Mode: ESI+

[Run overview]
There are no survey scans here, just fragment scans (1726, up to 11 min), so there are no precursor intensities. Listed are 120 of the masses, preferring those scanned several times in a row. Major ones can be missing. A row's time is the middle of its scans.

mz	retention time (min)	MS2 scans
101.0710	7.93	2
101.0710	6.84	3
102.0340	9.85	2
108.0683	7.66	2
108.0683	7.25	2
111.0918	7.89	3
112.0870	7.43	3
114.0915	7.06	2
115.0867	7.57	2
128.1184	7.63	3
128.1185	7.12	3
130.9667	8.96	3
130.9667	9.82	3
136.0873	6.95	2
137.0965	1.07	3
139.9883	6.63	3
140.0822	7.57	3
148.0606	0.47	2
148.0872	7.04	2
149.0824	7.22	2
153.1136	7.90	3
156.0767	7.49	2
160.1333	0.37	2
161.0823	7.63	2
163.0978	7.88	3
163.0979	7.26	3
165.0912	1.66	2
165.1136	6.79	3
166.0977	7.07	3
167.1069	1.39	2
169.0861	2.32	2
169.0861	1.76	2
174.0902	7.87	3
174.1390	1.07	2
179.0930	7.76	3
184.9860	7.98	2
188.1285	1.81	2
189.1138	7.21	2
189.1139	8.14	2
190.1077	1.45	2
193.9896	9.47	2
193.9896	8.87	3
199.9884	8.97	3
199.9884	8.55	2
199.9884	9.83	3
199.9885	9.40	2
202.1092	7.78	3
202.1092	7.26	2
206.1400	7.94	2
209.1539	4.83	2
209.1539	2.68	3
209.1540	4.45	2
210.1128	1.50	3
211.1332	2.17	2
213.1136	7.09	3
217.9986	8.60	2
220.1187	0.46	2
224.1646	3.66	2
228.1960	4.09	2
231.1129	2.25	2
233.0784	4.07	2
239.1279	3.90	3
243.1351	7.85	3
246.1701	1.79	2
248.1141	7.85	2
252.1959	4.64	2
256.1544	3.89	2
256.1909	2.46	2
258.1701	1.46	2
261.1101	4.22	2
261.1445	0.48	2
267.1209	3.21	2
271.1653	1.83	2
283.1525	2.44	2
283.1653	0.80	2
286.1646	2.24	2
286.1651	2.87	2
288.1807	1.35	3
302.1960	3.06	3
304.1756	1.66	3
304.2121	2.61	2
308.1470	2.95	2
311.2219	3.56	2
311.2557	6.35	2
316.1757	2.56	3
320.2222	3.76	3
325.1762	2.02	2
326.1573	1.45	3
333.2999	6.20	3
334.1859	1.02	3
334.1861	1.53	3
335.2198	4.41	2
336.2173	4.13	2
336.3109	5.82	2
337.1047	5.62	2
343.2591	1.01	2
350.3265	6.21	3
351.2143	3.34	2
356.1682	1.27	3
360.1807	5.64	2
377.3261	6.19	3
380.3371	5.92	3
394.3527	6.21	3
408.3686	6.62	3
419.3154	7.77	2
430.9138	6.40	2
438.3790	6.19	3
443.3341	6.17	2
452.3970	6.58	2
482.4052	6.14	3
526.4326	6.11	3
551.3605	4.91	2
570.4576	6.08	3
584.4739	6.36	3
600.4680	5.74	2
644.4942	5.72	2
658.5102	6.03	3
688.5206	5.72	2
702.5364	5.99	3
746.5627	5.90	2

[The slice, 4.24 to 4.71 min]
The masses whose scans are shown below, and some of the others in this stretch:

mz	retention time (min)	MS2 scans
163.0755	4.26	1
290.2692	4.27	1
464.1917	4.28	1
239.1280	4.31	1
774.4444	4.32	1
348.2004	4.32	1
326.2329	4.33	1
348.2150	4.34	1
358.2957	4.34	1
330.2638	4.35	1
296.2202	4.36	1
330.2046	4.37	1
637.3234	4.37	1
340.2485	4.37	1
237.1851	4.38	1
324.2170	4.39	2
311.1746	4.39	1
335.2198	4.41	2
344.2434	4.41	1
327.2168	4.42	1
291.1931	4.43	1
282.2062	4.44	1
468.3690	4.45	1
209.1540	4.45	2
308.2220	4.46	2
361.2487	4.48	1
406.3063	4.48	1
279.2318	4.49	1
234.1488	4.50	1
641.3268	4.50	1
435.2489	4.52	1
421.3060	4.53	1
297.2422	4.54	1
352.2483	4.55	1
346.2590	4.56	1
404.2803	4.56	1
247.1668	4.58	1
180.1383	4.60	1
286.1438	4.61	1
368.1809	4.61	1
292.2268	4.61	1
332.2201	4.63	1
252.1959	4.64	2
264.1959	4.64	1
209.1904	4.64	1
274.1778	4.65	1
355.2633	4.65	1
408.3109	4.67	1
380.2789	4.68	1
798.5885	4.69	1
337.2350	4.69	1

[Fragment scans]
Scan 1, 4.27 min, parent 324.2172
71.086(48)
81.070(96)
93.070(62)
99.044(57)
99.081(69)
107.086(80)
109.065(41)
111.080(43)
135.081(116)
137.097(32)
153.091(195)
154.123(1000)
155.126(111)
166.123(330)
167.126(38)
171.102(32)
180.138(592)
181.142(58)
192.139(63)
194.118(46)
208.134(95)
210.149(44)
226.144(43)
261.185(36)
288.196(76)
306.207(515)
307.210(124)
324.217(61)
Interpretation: Ion formula C18H30NO4+; adduct and structure open.
Peak formulas, by exact mass:
  71.086 C5H11+
  81.070 C6H9+
  93.070 C7H9+
  99.044 C5H7O2+
  99.081 C6H11O+
  107.086 C8H11+
  109.065 C7H9O+
  111.080 C7H11O+
  135.081 C9H11O+
  153.091 C9H13O2+
  154.123 C9H16NO+
  166.123 C10H16NO+
  180.138 C11H18NO+
  192.139 C12H18NO+
  194.118 C11H16NO2+
  208.134 C12H18NO2+
  210.149 C12H20NO2+
  226.144 C12H20NO3+ loss of C6H10O
  288.196 C18H26NO2+ loss of 2 H2O
  306.207 C18H28NO3+ loss of H2O
  324.217 C18H30NO4+ (precursor)

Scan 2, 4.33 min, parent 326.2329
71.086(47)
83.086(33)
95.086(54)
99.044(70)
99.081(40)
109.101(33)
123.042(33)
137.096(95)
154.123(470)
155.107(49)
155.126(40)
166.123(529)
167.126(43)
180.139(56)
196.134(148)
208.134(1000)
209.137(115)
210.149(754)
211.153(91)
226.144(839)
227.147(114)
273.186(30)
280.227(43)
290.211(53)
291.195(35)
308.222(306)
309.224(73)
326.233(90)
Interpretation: Likely formula C18H31NO4 ([M+H]+, ion C18H32NO4+).
Peak formulas, by exact mass:
  71.086 C5H11+
  95.086 C7H11+
  99.044 C5H7O2+
  99.081 C6H11O+
  137.096 C9H13O+
  154.123 C9H16NO+
  155.107 C9H15O2+
  166.123 C10H16NO+
  180.139 C11H18NO+
  196.134 C11H18NO2+
  208.134 C12H18NO2+
  210.149 C12H20NO2+
  226.144 C12H20NO3+
  280.227 C17H30NO2+ loss of CH2O2
  290.211 C18H28NO2+ loss of 2 H2O
  308.222 C18H30NO3+ loss of H2O
  326.233 C18H32NO4+ (precursor)

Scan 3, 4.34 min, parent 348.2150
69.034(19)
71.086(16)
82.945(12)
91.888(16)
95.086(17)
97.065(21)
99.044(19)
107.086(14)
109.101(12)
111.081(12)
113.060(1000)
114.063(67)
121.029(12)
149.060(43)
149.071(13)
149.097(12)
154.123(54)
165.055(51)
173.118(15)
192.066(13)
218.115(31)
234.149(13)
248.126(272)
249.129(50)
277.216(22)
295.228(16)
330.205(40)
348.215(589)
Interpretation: Comes out with scan 2, and the two masses fit one molecule, C18H31NO4, as [M+H]+ there and [M+Na]+ here. So this ion is probably C18H31NNaO4+.
Peak formulas, by exact mass:
  113.060 C6H9O2+
  149.060 C9H9O2+
  154.123 C9H16NO+
  165.055 C9H9O3+
  248.126 C12H19NNaO3+
  330.205 C18H29NNaO3+ loss of H2O
  348.215 C18H31NNaO4+ (precursor)

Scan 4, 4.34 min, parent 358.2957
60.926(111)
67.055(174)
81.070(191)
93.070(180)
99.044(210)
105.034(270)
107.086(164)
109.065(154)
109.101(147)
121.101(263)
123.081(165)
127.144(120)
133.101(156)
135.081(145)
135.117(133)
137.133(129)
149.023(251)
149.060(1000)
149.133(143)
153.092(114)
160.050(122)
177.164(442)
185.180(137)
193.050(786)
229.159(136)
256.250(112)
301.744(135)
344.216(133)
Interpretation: Ion formula probably C20H40NO4+. This scan alone may not settle the call.
Peak formulas, by exact mass:
  67.055 C5H7+
  81.070 C6H9+
  93.070 C7H9+
  99.044 C5H7O2+
  105.034 C7H5O+
  107.086 C8H11+
  109.065 C7H9O+
  109.101 C8H13+
  121.101 C9H13+
  123.081 C8H11O+
  133.101 C10H13+
  135.081 C9H11O+
  135.117 C10H15+
  137.133 C10H17+
  149.060 C9H9O2+
  149.133 C11H17+
  153.092 C9H13O2+
  177.164 C13H21+

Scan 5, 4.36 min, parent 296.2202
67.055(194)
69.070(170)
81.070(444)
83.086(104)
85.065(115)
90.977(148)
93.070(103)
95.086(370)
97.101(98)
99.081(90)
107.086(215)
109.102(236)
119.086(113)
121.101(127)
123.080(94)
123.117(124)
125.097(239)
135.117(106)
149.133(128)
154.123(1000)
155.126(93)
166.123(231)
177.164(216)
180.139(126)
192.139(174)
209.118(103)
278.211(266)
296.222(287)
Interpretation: Mass differences fit H2O to 278.211. Low-mass fragments fit 166.123 C10H16NO+, 154.123 C9H16NO+, 123.080 C8H11O+, 99.081 C6H11O+, 97.101 C7H13+, 95.086 C7H11+, 93.070 C7H9+, 85.065 C5H9O+, 83.086 C6H11+, 81.070 C6H9+, 69.070 C5H9+, 67.055 C5H7+.

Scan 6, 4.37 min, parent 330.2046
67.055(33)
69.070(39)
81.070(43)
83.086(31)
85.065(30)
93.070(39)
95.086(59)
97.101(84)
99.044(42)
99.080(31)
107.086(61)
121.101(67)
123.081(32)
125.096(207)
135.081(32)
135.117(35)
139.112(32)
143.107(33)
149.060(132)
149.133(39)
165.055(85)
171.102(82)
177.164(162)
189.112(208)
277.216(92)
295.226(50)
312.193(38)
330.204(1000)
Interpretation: Ion formula probably C18H29NNaO3+. Another ion of the same compound would help confirm this.
Peak formulas, by exact mass:
  67.055 C5H7+
  69.070 C5H9+
  81.070 C6H9+
  83.086 C6H11+
  85.065 C5H9O+
  93.070 C7H9+
  95.086 C7H11+
  97.101 C7H13+
  99.044 C5H7O2+
  99.080 C6H11O+
  107.086 C8H11+
  121.101 C9H13+
  123.081 C8H11O+
  125.096 C8H13O+
  135.081 C9H11O+
  135.117 C10H15+
  139.112 C9H15O+
  143.107 C8H15O2+
  149.060 C9H9O2+
  149.133 C11H17+
  165.055 C9H9O3+
  171.102 C9H15O3+
  177.164 C13H21+
  277.216 C18H29O2+ loss of NNaO
  312.193 C18H27NNaO2+ loss of H2O
  330.204 C18H29NNaO3+ (precursor)

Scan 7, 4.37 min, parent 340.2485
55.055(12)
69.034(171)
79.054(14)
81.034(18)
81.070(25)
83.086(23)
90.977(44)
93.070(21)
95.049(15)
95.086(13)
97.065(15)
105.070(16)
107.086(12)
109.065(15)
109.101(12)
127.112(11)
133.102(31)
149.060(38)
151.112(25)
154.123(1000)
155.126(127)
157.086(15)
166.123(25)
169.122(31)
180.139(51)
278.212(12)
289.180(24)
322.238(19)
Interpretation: Likely formula C19H33NO4 ([M+H]+, ion C19H34NO4+).
Peak formulas, by exact mass:
  69.034 C4H5O+
  154.123 C9H16NO+
  180.139 C11H18NO+

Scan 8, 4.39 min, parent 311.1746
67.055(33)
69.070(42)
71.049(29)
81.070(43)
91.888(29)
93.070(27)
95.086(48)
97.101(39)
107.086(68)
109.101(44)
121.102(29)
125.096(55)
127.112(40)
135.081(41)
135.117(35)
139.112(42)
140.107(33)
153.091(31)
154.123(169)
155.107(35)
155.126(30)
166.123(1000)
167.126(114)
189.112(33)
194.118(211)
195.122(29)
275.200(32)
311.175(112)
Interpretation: Low-mass fragments fit 166.123 C10H16NO+, 154.123 C9H16NO+, 125.096 C8H13O+, 107.086 C8H11+. Candidate ion formulas, none certain: C19H23N2O2+, score 0.13.

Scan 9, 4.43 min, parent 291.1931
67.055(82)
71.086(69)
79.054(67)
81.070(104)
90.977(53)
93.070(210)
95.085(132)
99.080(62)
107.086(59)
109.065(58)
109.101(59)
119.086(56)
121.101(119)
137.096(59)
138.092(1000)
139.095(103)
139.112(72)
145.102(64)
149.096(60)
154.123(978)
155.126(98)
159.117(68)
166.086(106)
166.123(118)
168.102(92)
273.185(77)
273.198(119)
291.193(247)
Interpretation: Ion formula C16H28NaO3+; adduct and structure open. Another ion of the same compound would help confirm this. Much of the strong signal is not assigned to this ion.

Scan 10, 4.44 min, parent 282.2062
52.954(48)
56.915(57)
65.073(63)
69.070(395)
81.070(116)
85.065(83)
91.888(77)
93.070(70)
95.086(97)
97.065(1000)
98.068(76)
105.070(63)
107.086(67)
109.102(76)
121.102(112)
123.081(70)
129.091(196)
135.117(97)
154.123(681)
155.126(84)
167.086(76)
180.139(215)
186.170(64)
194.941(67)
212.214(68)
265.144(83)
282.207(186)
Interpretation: Ion formula probably C16H28NO3+.
Peak formulas, by exact mass:
  69.070 C5H9+
  81.070 C6H9+
  85.065 C5H9O+
  93.070 C7H9+
  95.086 C7H11+
  97.065 C6H9O+
  105.070 C8H9+
  107.086 C8H11+
  109.102 C8H13+
  121.102 C9H13+
  123.081 C8H11O+
  129.091 C7H13O2+
  135.117 C10H15+
  154.123 C9H16NO+
  180.139 C11H18NO+
  282.207 C16H28NO3+ (precursor)

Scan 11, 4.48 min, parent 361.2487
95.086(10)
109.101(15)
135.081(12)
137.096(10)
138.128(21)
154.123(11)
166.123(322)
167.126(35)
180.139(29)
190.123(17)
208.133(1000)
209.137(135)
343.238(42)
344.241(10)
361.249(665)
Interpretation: Ion formula probably C21H33N2O3+.
Peak formulas, by exact mass:
  166.123 C10H16NO+
  208.133 C12H18NO2+
  343.238 C21H31N2O2+ loss of H2O
  361.249 C21H33N2O3+ (precursor)

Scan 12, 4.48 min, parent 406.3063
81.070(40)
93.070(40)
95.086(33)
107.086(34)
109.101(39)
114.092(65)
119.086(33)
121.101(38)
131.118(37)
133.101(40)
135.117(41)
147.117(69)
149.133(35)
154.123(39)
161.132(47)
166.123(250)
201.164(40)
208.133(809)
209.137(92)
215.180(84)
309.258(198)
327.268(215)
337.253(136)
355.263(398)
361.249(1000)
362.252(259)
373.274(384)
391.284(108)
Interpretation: Ion formula probably C23H40N3O3+.
Peak formulas, by exact mass:
  81.070 C6H9+
  114.092 C6H12NO+
  135.117 C10H15+
  147.117 C11H15+
  161.132 C12H17+
  166.123 C10H16NO+
  208.133 C12H18NO2+
  215.180 C16H23+
  355.263 C22H33N3O+•
  361.249 C21H33N2O3+ loss of C2H7N
  373.274 C22H35N3O2+•
  391.284 C22H37N3O3+•

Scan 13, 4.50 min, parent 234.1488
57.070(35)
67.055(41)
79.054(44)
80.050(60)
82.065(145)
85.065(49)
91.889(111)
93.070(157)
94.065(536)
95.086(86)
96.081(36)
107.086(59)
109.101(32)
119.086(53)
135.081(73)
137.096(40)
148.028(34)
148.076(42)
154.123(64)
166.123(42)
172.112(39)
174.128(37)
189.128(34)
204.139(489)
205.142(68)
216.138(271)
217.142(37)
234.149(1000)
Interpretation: Ion formula C14H20NO2+; adduct and structure open.
Peak formulas, by exact mass:
  57.070 C4H9+
  67.055 C5H7+
  79.054 C6H7+
  80.050 C5H6N+
  82.065 C5H8N+
  85.065 C5H9O+
  93.070 C7H9+
  94.065 C6H8N+
  95.086 C7H11+
  96.081 C6H10N+
  107.086 C8H11+
  109.101 C8H13+
  119.086 C9H11+
  135.081 C9H11O+ loss of C5H9NO
  137.096 C9H13O+ loss of C5H7NO
  148.076 C9H10NO+ loss of C5H10O
  154.123 C9H16NO+ loss of C5H4O
  166.123 C10H16NO+ loss of C4H4O
  172.112 C12H14N+ loss of C2H6O2
  174.128 C12H16N+ loss of C2H4O2
  189.128 C13H17O+ loss of CH3NO
  204.139 C13H18NO+ loss of CH2O
  216.138 C14H18NO+ loss of H2O
  234.149 C14H20NO2+ (precursor)

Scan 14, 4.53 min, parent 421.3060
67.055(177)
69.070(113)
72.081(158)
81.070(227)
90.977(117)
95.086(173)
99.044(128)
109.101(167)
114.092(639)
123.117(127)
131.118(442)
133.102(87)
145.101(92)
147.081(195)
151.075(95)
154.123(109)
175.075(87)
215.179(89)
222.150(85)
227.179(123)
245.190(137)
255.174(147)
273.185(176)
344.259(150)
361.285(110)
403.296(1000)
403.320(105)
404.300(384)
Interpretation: Likely formula C24H40N2O4 ([M+H]+, ion C24H41N2O4+).
Peak formulas, by exact mass:
  67.055 C5H7+
  69.070 C5H9+
  72.081 C4H10N+
  81.070 C6H9+
  95.086 C7H11+
  99.044 C5H7O2+
  109.101 C8H13+
  114.092 C6H12NO+
  123.117 C9H15+
  131.118 C6H15N2O+
  133.102 C10H13+
  145.101 C11H13+
  147.081 C10H11O+
  151.075 C9H11O2+
  154.123 C9H16NO+
  175.075 C11H11O2+
  215.179 C16H23+
  222.150 C13H20NO2+
  227.179 C17H23+
  245.190 C17H25O+
  273.185 C18H25O2+
  344.259 C22H34NO2+ loss of C2H7NO2
  361.285 C22H37N2O2+ loss of C2H4O2
  403.296 C24H39N2O3+ loss of H2O

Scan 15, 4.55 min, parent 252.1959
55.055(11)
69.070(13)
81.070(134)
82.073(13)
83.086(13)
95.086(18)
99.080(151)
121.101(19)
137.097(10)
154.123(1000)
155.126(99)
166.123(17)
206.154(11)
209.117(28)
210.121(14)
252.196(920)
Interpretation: Ion formula C15H26NO2+; adduct and structure open.
Peak formulas, by exact mass:
  81.070 C6H9+
  99.080 C6H11O+
  154.123 C9H16NO+ loss of C6H10O
  252.196 C15H26NO2+ (precursor)

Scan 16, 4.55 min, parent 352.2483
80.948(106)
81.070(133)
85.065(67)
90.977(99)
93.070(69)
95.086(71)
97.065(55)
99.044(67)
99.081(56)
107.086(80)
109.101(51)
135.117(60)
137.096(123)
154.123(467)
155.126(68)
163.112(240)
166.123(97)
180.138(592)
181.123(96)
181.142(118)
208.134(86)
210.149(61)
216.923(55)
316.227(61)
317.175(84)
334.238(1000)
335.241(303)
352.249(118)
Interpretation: Ion formula C20H34NO4+; adduct and structure open.
Peak formulas, by exact mass:
  81.070 C6H9+
  85.065 C5H9O+
  93.070 C7H9+
  95.086 C7H11+
  97.065 C6H9O+
  99.044 C5H7O2+
  99.081 C6H11O+
  107.086 C8H11+
  109.101 C8H13+
  135.117 C10H15+
  137.096 C9H13O+
  154.123 C9H16NO+
  163.112 C11H15O+
  166.123 C10H16NO+
  180.138 C11H18NO+
  181.123 C11H17O2+
  208.134 C12H18NO2+
  210.149 C12H20NO2+
  316.227 C20H30NO2+ loss of 2 H2O
  334.238 C20H32NO3+ loss of H2O
  352.249 C20H34NO4+ (precursor)

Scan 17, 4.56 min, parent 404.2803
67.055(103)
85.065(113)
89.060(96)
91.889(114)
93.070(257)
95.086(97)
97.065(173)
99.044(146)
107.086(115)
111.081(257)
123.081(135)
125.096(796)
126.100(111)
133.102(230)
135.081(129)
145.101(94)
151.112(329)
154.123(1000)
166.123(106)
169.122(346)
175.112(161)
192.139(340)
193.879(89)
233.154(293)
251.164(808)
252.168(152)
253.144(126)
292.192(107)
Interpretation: Ion formula probably C24H38NO4+. Likely class: Steroids and steroid derivatives.
Peak formulas, by exact mass:
  67.055 C5H7+
  85.065 C5H9O+
  93.070 C7H9+
  95.086 C7H11+
  97.065 C6H9O+
  99.044 C5H7O2+
  107.086 C8H11+
  111.081 C7H11O+
  123.081 C8H11O+
  125.096 C8H13O+
  133.102 C10H13+
  135.081 C9H11O+
  145.101 C11H13+
  151.112 C10H15O+
  154.123 C9H16NO+
  166.123 C10H16NO+
  169.122 C10H17O2+
  175.112 C12H15O+
  192.139 C12H18NO+
  233.154 C15H21O2+
  251.164 C15H23O3+
  253.144 C14H21O4+
Ranked candidates for C24H34O4 [M+NH4]+:
  Medroxyprogesterone acetate, CC(=O)OC1(C(C)=O)CCC2C3CC(C)C4=CC(=O)CCC4(C)C3CCC21C, p=0.26
  CC(=O)OCC=C1CCC2C3CC(C)C4=CC(=O)CCC4(C)C3C(O)CC12C, p=0.03
  other, p=0.71

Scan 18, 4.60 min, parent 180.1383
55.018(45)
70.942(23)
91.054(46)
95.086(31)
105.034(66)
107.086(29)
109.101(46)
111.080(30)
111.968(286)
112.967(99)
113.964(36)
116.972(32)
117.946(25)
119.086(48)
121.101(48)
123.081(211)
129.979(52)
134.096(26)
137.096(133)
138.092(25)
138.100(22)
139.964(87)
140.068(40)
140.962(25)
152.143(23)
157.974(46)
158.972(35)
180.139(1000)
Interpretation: Ion formula probably C11H18NO+. Possibly formed in the source.

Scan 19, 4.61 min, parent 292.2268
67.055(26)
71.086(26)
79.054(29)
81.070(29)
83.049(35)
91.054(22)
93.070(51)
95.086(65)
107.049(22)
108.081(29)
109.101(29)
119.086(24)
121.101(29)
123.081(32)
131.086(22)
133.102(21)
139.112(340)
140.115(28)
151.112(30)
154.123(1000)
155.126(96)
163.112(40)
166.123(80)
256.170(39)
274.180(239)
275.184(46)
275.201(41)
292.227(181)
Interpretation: Ion formula C18H30NO2+; adduct and structure open.
Peak formulas, by exact mass:
  93.070 C7H9+
  95.086 C7H11+
  139.112 C9H15O+
  154.123 C9H16NO+
  166.123 C10H16NO+
  275.201 C18H27O2+ loss of NH3
  292.227 C18H30NO2+ (precursor)

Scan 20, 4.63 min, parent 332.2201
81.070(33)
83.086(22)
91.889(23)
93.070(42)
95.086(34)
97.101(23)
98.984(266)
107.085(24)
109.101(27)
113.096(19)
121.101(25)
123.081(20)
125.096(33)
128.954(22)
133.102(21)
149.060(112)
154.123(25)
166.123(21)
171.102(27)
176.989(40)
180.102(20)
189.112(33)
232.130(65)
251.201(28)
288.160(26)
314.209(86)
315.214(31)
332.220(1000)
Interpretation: Ion formula probably C18H31NNaO3+. Another ion of the same compound would help confirm this.
Peak formulas, by exact mass:
  81.070 C6H9+
  83.086 C6H11+
  93.070 C7H9+
  95.086 C7H11+
  97.101 C7H13+
  107.085 C8H11+
  109.101 C8H13+
  113.096 C7H13O+
  121.101 C9H13+
  123.081 C8H11O+
  125.096 C8H13O+
  133.102 C10H13+
  149.060 C9H9O2+
  154.123 C9H16NO+
  166.123 C10H16NO+
  171.102 C9H15O3+
  180.102 C10H14NO2+
  232.130 C12H19NNaO2+
  251.201 C16H27O2+ loss of C2H4NNaO
  314.209 C18H29NNaO2+ loss of H2O
  332.220 C18H31NNaO3+ (precursor)

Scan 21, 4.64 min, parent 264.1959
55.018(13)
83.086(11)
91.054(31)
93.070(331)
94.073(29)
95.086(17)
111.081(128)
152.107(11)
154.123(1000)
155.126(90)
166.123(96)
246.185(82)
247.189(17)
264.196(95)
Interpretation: Ion formula C16H26NO2+; adduct and structure open.
Peak formulas, by exact mass:
  93.070 C7H9+
  111.081 C7H11O+
  154.123 C9H16NO+
  166.123 C10H16NO+ loss of C6H10O
  246.185 C16H24NO+ loss of H2O
  264.196 C16H26NO2+ (precursor)

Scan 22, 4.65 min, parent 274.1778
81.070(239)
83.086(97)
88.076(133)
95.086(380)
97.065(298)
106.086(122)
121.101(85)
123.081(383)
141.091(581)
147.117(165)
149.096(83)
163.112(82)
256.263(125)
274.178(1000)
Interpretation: Likely formula C15H25NO2 ([M+Na]+, ion C15H25NNaO2+). Another ion of the same compound would help confirm this.
Peak formulas, by exact mass:
  81.070 C6H9+
  83.086 C6H11+
  88.076 C4H10NO+
  95.086 C7H11+
  97.065 C6H9O+
  106.086 C4H12NO2+
  121.101 C9H13+
  123.081 C8H11O+
  141.091 C8H13O2+
  147.117 C11H15+
  149.096 C10H13O+
  163.112 C11H15O+
  274.178 C15H25NNaO2+ (precursor)

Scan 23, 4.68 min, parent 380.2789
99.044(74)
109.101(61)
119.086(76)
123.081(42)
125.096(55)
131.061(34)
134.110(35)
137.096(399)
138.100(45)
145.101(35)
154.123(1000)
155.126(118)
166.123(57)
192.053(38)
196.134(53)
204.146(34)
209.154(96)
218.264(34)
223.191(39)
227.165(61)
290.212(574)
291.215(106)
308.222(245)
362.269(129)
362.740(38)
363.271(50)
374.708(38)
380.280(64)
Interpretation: Likely formula C22H37NO4 ([M+H]+, ion C22H38NO4+).
Peak formulas, by exact mass:
  99.044 C5H7O2+
  109.101 C8H13+
  119.086 C9H11+
  123.081 C8H11O+
  125.096 C8H13O+
  137.096 C9H13O+
  154.123 C9H16NO+
  166.123 C10H16NO+
  196.134 C11H18NO2+
  209.154 C13H21O2+
  227.165 C13H23O3+
  290.212 C18H28NO2+ loss of C4H10O2
  308.222 C18H30NO3+ loss of C4H8O
  362.269 C22H36NO3+ loss of H2O
  380.280 C22H38NO4+ (precursor)

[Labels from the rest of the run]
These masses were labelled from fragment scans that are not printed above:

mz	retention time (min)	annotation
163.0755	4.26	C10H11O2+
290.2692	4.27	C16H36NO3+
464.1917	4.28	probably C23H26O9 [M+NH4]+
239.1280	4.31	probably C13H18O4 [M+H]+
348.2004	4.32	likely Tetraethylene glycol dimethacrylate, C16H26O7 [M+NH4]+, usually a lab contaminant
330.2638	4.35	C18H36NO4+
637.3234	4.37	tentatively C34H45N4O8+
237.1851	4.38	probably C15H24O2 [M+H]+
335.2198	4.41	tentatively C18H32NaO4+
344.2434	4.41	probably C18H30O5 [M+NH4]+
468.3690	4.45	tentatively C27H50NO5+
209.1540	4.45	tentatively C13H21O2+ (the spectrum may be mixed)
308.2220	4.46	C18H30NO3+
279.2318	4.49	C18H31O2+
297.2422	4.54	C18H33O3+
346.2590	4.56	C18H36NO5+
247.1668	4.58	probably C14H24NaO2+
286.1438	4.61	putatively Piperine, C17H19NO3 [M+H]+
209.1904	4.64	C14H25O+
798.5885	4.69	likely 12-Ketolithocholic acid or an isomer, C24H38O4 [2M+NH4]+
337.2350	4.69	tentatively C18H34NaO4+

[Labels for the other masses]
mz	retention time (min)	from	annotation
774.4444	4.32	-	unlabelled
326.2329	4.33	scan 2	probably C18H31NO4 [M+H]+
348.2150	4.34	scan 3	tentatively C18H31NNaO4+
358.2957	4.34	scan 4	tentatively C20H40NO4+
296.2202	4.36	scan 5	unlabelled
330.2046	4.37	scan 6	tentatively C18H29NNaO3+
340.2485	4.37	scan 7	probably C19H33NO4 [M+H]+
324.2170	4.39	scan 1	C18H30NO4+
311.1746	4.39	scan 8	unlabelled
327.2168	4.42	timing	probably [M+H]+ of the molecule that gives 344.2434 (C18H30O5)
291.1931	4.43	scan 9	probably C16H28NaO3+ (the spectrum may be mixed)
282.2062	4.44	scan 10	tentatively C16H28NO3+
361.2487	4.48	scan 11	tentatively C21H33N2O3+
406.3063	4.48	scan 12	tentatively C23H40N3O3+
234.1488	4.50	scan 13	C14H20NO2+
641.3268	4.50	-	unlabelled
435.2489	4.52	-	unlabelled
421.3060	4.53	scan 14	probably C24H40N2O4 [M+H]+
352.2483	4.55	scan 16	C20H34NO4+
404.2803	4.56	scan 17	tentatively C24H38NO4+
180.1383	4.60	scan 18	tentatively C11H18NO+
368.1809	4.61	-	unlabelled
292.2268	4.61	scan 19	C18H30NO2+
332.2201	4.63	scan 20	tentatively C18H31NNaO3+
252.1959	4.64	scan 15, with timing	probably [M+H]+ of the molecule that gives 274.1778 (C15H25NO2)
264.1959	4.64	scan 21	C16H26NO2+
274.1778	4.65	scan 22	probably C15H25NO2 [M+Na]+
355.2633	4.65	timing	probably [M+H-2H2O]+ of the molecule that gives 798.5885 (likely 12-Ketolithocholic acid or an isomer)
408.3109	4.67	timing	probably [M+NH4]+ of the molecule that gives 798.5885 (likely 12-Ketolithocholic acid or an isomer)
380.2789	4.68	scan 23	probably C22H37NO4 [M+H]+

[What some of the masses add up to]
- At 4.41 min, 2 masses probably come from one molecule, C18H30O5: 344.2434 [M+NH4]+ and 327.2168 [M+H]+.
- At 4.65 min, 2 masses probably come from one molecule, C15H25NO2: 274.1778 [M+Na]+ and 252.1959 [M+H]+.
- At 4.69 min, 3 masses probably come from one molecule, likely 12-Ketolithocholic acid or an isomer (C24H38O4): 798.5885 [2M+NH4]+, 408.3109 [M+NH4]+ and 355.2633 [M+H-2H2O]+.